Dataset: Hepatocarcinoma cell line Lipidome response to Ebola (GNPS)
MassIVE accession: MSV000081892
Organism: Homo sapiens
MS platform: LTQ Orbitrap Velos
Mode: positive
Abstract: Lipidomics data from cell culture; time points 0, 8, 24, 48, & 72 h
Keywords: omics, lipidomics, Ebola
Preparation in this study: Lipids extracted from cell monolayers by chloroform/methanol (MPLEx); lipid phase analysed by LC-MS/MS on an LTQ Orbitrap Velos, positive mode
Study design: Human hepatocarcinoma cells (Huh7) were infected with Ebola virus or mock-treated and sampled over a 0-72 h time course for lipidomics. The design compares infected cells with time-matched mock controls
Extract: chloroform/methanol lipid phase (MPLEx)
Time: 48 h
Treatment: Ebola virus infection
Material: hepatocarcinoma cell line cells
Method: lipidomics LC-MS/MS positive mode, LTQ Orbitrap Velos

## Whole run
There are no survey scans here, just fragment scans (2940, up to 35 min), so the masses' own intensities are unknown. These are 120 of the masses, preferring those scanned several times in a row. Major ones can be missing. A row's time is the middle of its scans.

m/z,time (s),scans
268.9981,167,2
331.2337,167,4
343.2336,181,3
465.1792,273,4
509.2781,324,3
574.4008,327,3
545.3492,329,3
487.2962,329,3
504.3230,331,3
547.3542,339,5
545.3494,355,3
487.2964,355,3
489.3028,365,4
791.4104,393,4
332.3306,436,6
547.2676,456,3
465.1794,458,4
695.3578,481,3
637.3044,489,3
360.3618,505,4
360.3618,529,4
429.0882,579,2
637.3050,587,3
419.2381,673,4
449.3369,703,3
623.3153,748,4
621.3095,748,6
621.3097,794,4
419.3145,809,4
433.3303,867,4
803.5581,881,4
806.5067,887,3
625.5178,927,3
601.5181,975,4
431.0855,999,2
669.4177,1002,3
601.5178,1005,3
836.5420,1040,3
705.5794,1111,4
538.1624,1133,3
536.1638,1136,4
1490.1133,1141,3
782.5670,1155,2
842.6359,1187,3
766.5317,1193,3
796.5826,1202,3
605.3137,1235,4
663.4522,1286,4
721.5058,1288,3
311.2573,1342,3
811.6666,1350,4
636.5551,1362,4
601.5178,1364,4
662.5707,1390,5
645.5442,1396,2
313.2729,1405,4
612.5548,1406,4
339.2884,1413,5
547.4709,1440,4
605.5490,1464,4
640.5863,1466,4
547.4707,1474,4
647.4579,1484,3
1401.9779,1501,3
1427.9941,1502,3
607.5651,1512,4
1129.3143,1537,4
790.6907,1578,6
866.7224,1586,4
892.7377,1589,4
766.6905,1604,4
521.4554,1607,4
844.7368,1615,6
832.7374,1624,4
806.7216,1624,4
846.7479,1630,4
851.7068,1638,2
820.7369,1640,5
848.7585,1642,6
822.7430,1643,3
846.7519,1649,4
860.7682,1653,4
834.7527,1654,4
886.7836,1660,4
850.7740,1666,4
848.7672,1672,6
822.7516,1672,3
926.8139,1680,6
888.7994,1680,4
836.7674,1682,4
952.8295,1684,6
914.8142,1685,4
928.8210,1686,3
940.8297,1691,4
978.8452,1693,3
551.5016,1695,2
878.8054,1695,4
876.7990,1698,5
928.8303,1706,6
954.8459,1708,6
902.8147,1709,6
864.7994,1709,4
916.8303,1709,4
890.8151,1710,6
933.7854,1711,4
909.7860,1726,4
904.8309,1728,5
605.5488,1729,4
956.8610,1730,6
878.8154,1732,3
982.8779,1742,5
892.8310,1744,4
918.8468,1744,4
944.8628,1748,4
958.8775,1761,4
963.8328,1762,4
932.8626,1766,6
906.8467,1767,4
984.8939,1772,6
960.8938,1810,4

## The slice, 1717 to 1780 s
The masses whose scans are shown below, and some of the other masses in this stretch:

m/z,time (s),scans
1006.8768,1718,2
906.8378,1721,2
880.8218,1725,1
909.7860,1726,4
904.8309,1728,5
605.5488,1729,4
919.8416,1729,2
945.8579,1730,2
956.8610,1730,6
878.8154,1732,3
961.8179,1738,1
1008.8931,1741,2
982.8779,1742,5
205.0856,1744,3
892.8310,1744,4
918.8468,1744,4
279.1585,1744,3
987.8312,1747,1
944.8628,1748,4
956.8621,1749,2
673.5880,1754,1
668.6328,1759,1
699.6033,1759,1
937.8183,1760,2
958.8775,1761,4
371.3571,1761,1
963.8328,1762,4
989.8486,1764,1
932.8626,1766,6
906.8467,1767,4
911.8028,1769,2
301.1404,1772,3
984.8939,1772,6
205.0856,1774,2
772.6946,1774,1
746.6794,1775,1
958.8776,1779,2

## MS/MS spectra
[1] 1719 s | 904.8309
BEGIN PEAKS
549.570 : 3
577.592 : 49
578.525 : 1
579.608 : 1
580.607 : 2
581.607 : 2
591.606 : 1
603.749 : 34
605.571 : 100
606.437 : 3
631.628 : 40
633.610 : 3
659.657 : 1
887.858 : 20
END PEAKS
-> Best ion formula, uncertain: C57H110NO6+.

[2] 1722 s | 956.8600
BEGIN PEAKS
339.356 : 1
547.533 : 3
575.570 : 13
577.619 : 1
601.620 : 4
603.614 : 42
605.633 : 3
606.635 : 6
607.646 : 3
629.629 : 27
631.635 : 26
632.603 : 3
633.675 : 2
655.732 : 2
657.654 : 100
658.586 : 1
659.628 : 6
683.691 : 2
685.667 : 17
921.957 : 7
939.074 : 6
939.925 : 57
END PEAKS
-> Best ion formula, uncertain: C61H114NO6+.

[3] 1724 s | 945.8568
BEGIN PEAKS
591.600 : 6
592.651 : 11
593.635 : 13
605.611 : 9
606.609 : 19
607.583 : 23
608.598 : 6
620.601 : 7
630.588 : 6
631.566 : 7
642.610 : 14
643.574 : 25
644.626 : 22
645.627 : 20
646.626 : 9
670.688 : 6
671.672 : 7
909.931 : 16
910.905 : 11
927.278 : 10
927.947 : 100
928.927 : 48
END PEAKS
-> Best ion formula, uncertain: C59H113N2O6+. This ion alone may not settle the call. Some main peaks are unassigned, so the spectrum may be mixed.

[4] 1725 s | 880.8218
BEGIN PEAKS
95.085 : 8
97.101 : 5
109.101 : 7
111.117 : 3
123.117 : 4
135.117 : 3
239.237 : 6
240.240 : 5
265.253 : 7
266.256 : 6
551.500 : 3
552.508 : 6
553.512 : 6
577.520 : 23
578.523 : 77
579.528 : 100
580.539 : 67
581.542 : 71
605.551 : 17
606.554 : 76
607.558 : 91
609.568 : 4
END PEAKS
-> Best ion formula, uncertain: C55H108NO6+. The selected precursor is its M+2 isotope peak.

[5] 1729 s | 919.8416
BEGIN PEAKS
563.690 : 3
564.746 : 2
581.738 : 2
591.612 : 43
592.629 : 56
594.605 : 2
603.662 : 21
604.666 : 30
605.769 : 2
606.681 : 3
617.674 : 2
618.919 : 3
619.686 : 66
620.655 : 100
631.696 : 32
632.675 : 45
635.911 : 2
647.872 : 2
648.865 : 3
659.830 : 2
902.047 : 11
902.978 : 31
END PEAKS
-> Best ion formula, uncertain: C57H111N2O6+. This ion alone may not settle the call.

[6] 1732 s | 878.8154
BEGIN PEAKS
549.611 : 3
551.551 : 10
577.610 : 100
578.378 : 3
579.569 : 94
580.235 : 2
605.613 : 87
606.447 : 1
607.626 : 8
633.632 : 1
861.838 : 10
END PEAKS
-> Best ion formula, uncertain: C55H108NO6+. A better scan would help confirm this.

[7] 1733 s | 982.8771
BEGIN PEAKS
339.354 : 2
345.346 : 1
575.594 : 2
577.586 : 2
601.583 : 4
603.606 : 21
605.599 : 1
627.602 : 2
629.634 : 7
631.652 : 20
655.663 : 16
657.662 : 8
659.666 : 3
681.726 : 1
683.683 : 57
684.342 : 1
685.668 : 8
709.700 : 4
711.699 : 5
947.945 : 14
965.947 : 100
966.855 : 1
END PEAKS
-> Best ion formula, uncertain: C63H116NO6+. Some main peaks are unassigned, so the spectrum may be mixed.

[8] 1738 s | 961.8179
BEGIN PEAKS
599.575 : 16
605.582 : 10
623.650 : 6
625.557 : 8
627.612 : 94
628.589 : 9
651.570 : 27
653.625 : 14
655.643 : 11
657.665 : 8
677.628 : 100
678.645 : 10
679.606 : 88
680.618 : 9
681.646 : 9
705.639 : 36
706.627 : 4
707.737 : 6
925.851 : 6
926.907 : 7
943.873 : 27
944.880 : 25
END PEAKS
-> The ion is C61H110NaO6+. A better scan would help confirm this.

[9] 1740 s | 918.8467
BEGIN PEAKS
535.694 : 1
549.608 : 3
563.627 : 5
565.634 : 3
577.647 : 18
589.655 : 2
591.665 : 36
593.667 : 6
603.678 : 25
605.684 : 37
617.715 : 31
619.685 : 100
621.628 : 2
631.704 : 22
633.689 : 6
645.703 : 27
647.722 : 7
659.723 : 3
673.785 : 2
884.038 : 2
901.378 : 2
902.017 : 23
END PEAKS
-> Best ion formula, uncertain: C58H112NO6+.

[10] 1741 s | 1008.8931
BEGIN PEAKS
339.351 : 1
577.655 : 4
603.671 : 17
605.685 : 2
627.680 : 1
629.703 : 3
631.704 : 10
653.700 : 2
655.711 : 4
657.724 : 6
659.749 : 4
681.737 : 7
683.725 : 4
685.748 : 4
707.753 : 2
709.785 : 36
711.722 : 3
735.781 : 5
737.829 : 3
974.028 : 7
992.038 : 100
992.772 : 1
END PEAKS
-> Best ion formula, uncertain: C65H118NO6+. Some main peaks are unassigned, so the spectrum may be mixed.

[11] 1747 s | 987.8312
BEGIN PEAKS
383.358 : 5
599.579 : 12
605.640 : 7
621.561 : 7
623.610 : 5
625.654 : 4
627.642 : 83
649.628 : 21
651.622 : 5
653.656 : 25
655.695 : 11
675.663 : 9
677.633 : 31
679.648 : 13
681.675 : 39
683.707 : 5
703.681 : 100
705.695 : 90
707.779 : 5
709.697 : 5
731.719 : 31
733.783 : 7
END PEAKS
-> The ion is C63H112NaO6+. This ion alone may not settle the call.

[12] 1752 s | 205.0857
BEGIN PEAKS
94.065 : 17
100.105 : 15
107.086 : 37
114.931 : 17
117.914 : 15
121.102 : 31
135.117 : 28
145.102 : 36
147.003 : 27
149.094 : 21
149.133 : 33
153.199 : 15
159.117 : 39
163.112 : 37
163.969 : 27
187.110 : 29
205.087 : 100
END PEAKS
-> Best ion formula, uncertain: C12H13O3+. A better scan would help confirm this.

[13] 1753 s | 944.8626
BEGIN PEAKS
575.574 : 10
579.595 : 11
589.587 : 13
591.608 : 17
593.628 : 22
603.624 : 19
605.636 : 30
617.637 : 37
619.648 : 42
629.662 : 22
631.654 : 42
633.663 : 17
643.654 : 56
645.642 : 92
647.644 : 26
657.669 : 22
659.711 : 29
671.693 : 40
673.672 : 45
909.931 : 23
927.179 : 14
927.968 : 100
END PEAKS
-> Best ion formula, uncertain: C60H114NO6+.

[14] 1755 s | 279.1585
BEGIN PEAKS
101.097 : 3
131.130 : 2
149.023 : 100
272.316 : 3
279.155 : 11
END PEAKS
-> Likely formula C16H22O4 ([M+H]+, ion C16H23O4+). Estimated probability 0.78. Likely class: Benzene and substituted derivatives.
Chance of each structure for C16H22O4 [M+H]+:
0.27 Dibutyl phthalate, CCCCOC(=O)c1ccccc1C(=O)OCCCC
0.07 Diisobutyl phthalate, CC(C)COC(=O)c1ccccc1C(=O)OCC(C)C
0.07 Octyl hydrogen phthalate, CCCCCCCCOC(=O)c1ccccc1C(=O)O
0.59 something else
Fragment ions:
149.023 C8H5O3+

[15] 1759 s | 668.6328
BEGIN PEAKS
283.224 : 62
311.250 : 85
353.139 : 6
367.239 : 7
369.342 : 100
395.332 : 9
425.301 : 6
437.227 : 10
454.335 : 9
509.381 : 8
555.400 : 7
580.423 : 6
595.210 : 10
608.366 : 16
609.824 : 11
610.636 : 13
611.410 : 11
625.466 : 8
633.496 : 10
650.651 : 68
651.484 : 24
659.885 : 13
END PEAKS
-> Best ion formula, uncertain: C45H82NO2+. A better scan would help confirm this. Some main peaks are unassigned, so the spectrum may be mixed.

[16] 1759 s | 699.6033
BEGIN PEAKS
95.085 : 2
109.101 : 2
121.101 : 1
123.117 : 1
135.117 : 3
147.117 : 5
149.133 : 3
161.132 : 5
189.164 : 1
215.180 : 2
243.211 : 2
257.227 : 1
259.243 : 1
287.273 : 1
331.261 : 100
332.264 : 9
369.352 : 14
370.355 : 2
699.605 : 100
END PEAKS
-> Likely the lipid CE 20:2 (C47H80O2, [M+Na]+). Estimated probability 0.71.
Fragment ions:
699.605 C47H80NaO2+ (precursor)
369.352 C27H45+
331.261 C20H36NaO2+
161.132 C12H17+
147.117 C11H15+

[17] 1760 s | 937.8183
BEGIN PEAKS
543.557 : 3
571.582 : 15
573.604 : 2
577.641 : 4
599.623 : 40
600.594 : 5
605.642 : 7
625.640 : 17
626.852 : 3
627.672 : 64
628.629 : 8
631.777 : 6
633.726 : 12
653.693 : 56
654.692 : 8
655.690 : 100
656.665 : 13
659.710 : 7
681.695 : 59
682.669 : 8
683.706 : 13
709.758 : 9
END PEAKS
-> The ion is C59H110NaO6+. A better scan would help confirm this.

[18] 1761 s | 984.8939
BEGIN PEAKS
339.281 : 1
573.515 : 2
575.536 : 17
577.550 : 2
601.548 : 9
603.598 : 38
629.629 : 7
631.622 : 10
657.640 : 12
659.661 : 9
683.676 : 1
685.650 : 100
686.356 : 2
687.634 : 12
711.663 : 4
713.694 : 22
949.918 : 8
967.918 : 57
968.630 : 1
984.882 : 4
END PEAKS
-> Best ion formula, uncertain: C63H118NO6+.

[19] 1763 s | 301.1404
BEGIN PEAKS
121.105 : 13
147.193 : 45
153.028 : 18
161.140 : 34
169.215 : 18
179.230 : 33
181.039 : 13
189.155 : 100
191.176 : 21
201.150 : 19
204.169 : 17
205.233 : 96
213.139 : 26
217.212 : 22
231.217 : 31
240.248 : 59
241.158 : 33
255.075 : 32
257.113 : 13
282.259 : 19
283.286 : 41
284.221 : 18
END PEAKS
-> Best ion formula, uncertain: C16H22NaO4+. A better scan would help confirm this. Some main peaks are unassigned, so the spectrum may be mixed.

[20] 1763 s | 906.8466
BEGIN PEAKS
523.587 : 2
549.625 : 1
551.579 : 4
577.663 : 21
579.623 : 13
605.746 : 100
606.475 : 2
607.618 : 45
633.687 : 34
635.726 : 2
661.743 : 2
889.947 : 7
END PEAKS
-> Best ion formula, uncertain: C57H112NO6+. A better scan would help confirm this.

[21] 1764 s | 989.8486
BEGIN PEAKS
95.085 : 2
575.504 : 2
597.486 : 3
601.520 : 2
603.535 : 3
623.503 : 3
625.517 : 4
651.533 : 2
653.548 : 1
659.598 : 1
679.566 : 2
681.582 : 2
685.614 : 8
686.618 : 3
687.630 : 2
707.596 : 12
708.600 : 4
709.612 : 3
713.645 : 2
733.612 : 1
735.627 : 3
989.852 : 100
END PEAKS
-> Likely formula C63H114O6 ([M+Na]+, ion C63H114NaO6+). Estimated probability 0.79. Likely class: Glycerolipids.
Fragment ions:
989.852 C63H114NaO6+ (precursor)
733.612 C47H82NaO4+
713.645 C47H85O4+
687.630 C45H83O4+
685.614 C45H81O4+
681.582 C45H77O4+
659.598 C43H79O4+
603.535 C39H71O4+
601.520 C39H69O4+
575.504 C37H67O4+
95.085 C7H11+

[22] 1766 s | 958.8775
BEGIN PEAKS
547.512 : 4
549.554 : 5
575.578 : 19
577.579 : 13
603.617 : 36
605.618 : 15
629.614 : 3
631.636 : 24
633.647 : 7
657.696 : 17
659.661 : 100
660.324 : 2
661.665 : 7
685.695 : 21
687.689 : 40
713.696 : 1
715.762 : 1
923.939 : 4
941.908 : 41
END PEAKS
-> Best ion formula, uncertain: C61H116NO6+.

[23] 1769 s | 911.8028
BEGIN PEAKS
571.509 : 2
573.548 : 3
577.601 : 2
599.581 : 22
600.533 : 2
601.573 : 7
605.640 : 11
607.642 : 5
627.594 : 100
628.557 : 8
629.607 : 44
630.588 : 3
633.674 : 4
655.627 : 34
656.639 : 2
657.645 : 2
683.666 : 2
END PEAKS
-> Likely formula C57H108O6 ([M+Na]+, ion C57H108NaO6+). Estimated probability 0.81. Likely class: Glycerolipids. A better scan would help confirm this.
Fragment ions:
629.607 C39H81O5+
627.594 C39H79O5+

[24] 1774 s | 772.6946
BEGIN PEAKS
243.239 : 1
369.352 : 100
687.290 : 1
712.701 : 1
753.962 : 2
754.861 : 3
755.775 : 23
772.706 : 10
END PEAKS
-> Likely the lipid CE 26:5 (C53H86O2, [M+NH4]+). Estimated probability 0.79.
Fragment ions:
772.706 C53H90NO2+ (precursor)
369.352 C27H45+

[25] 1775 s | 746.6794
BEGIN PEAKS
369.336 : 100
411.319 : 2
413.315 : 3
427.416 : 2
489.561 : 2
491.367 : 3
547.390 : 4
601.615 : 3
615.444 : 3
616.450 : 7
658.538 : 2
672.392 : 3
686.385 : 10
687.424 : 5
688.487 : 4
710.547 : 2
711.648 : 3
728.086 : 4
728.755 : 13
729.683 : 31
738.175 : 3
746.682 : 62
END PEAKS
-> Best ion formula, uncertain: C51H88NO2+. A better scan would help confirm this.

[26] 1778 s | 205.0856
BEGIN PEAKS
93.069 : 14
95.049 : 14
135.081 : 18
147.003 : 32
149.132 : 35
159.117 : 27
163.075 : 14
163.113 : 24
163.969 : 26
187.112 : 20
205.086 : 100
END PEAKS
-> Best ion formula, uncertain: C12H13O3+. A better scan would help confirm this.

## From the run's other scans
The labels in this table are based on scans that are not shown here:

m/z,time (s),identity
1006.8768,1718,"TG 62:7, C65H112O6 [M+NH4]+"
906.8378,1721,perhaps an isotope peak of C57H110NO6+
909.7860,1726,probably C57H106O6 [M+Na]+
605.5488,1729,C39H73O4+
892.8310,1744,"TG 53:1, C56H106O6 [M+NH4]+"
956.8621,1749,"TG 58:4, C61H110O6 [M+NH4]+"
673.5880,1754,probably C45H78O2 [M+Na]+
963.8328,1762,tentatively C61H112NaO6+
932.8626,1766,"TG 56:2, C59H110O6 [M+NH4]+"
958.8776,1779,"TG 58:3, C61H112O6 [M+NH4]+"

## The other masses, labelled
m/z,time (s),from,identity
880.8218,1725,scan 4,perhaps an isotope peak of C55H108NO6+
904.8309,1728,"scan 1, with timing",probably [M+NH4]+ of the molecule that gives 909.7860 (C57H106O6)
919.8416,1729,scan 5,tentatively C57H111N2O6+
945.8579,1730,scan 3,tentatively C59H113N2O6+ (the spectrum may be mixed)
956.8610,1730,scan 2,tentatively C61H114NO6+
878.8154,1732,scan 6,tentatively C55H108NO6+
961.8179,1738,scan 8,probably C61H110NaO6+
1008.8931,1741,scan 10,tentatively C65H118NO6+ (the spectrum may be mixed)
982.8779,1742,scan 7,tentatively C63H116NO6+ (the spectrum may be mixed)
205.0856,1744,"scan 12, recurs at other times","tentatively C12H13O3+ (perhaps background, or a peak's tail)"
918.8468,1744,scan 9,tentatively C58H112NO6+
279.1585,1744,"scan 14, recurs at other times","probably C16H22O4 [M+H]+ (perhaps background, or a peak's tail)"
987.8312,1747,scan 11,probably C63H112NaO6+
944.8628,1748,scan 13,tentatively C60H114NO6+
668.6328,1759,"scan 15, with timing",probably [M+NH4]+ of the molecule that gives 673.5880 (C45H78O2)
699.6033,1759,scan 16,"likely CE 20:2, C47H80O2 [M+Na]+"
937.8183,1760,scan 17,probably C59H110NaO6+
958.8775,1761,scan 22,tentatively C61H116NO6+
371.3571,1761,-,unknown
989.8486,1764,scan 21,probably C63H114O6 [M+Na]+
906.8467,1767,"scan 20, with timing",probably [M+NH4]+ of the molecule that gives 911.8028 (C57H108O6)
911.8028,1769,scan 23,probably C57H108O6 [M+Na]+
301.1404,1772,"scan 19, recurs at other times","tentatively C16H22NaO4+ (the spectrum may be mixed) (perhaps background, or a peak's tail)"
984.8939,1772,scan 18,tentatively C63H118NO6+
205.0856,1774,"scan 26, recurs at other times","tentatively C12H13O3+ (perhaps background, or a peak's tail)"
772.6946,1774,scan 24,"likely CE 26:5, C53H86O2 [M+NH4]+"
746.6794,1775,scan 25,tentatively C51H88NO2+

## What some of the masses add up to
- At 1726 s, 2 masses probably come from one molecule, C57H106O6: 909.7860 [M+Na]+ and 904.8309 [M+NH4]+.
- At 1754 s, 2 masses probably come from one molecule, C45H78O2: 673.5880 [M+Na]+ and 668.6328 [M+NH4]+.
- At 1769 s, 2 masses probably come from one molecule, C57H108O6: 911.8028 [M+Na]+ and 906.8467 [M+NH4]+.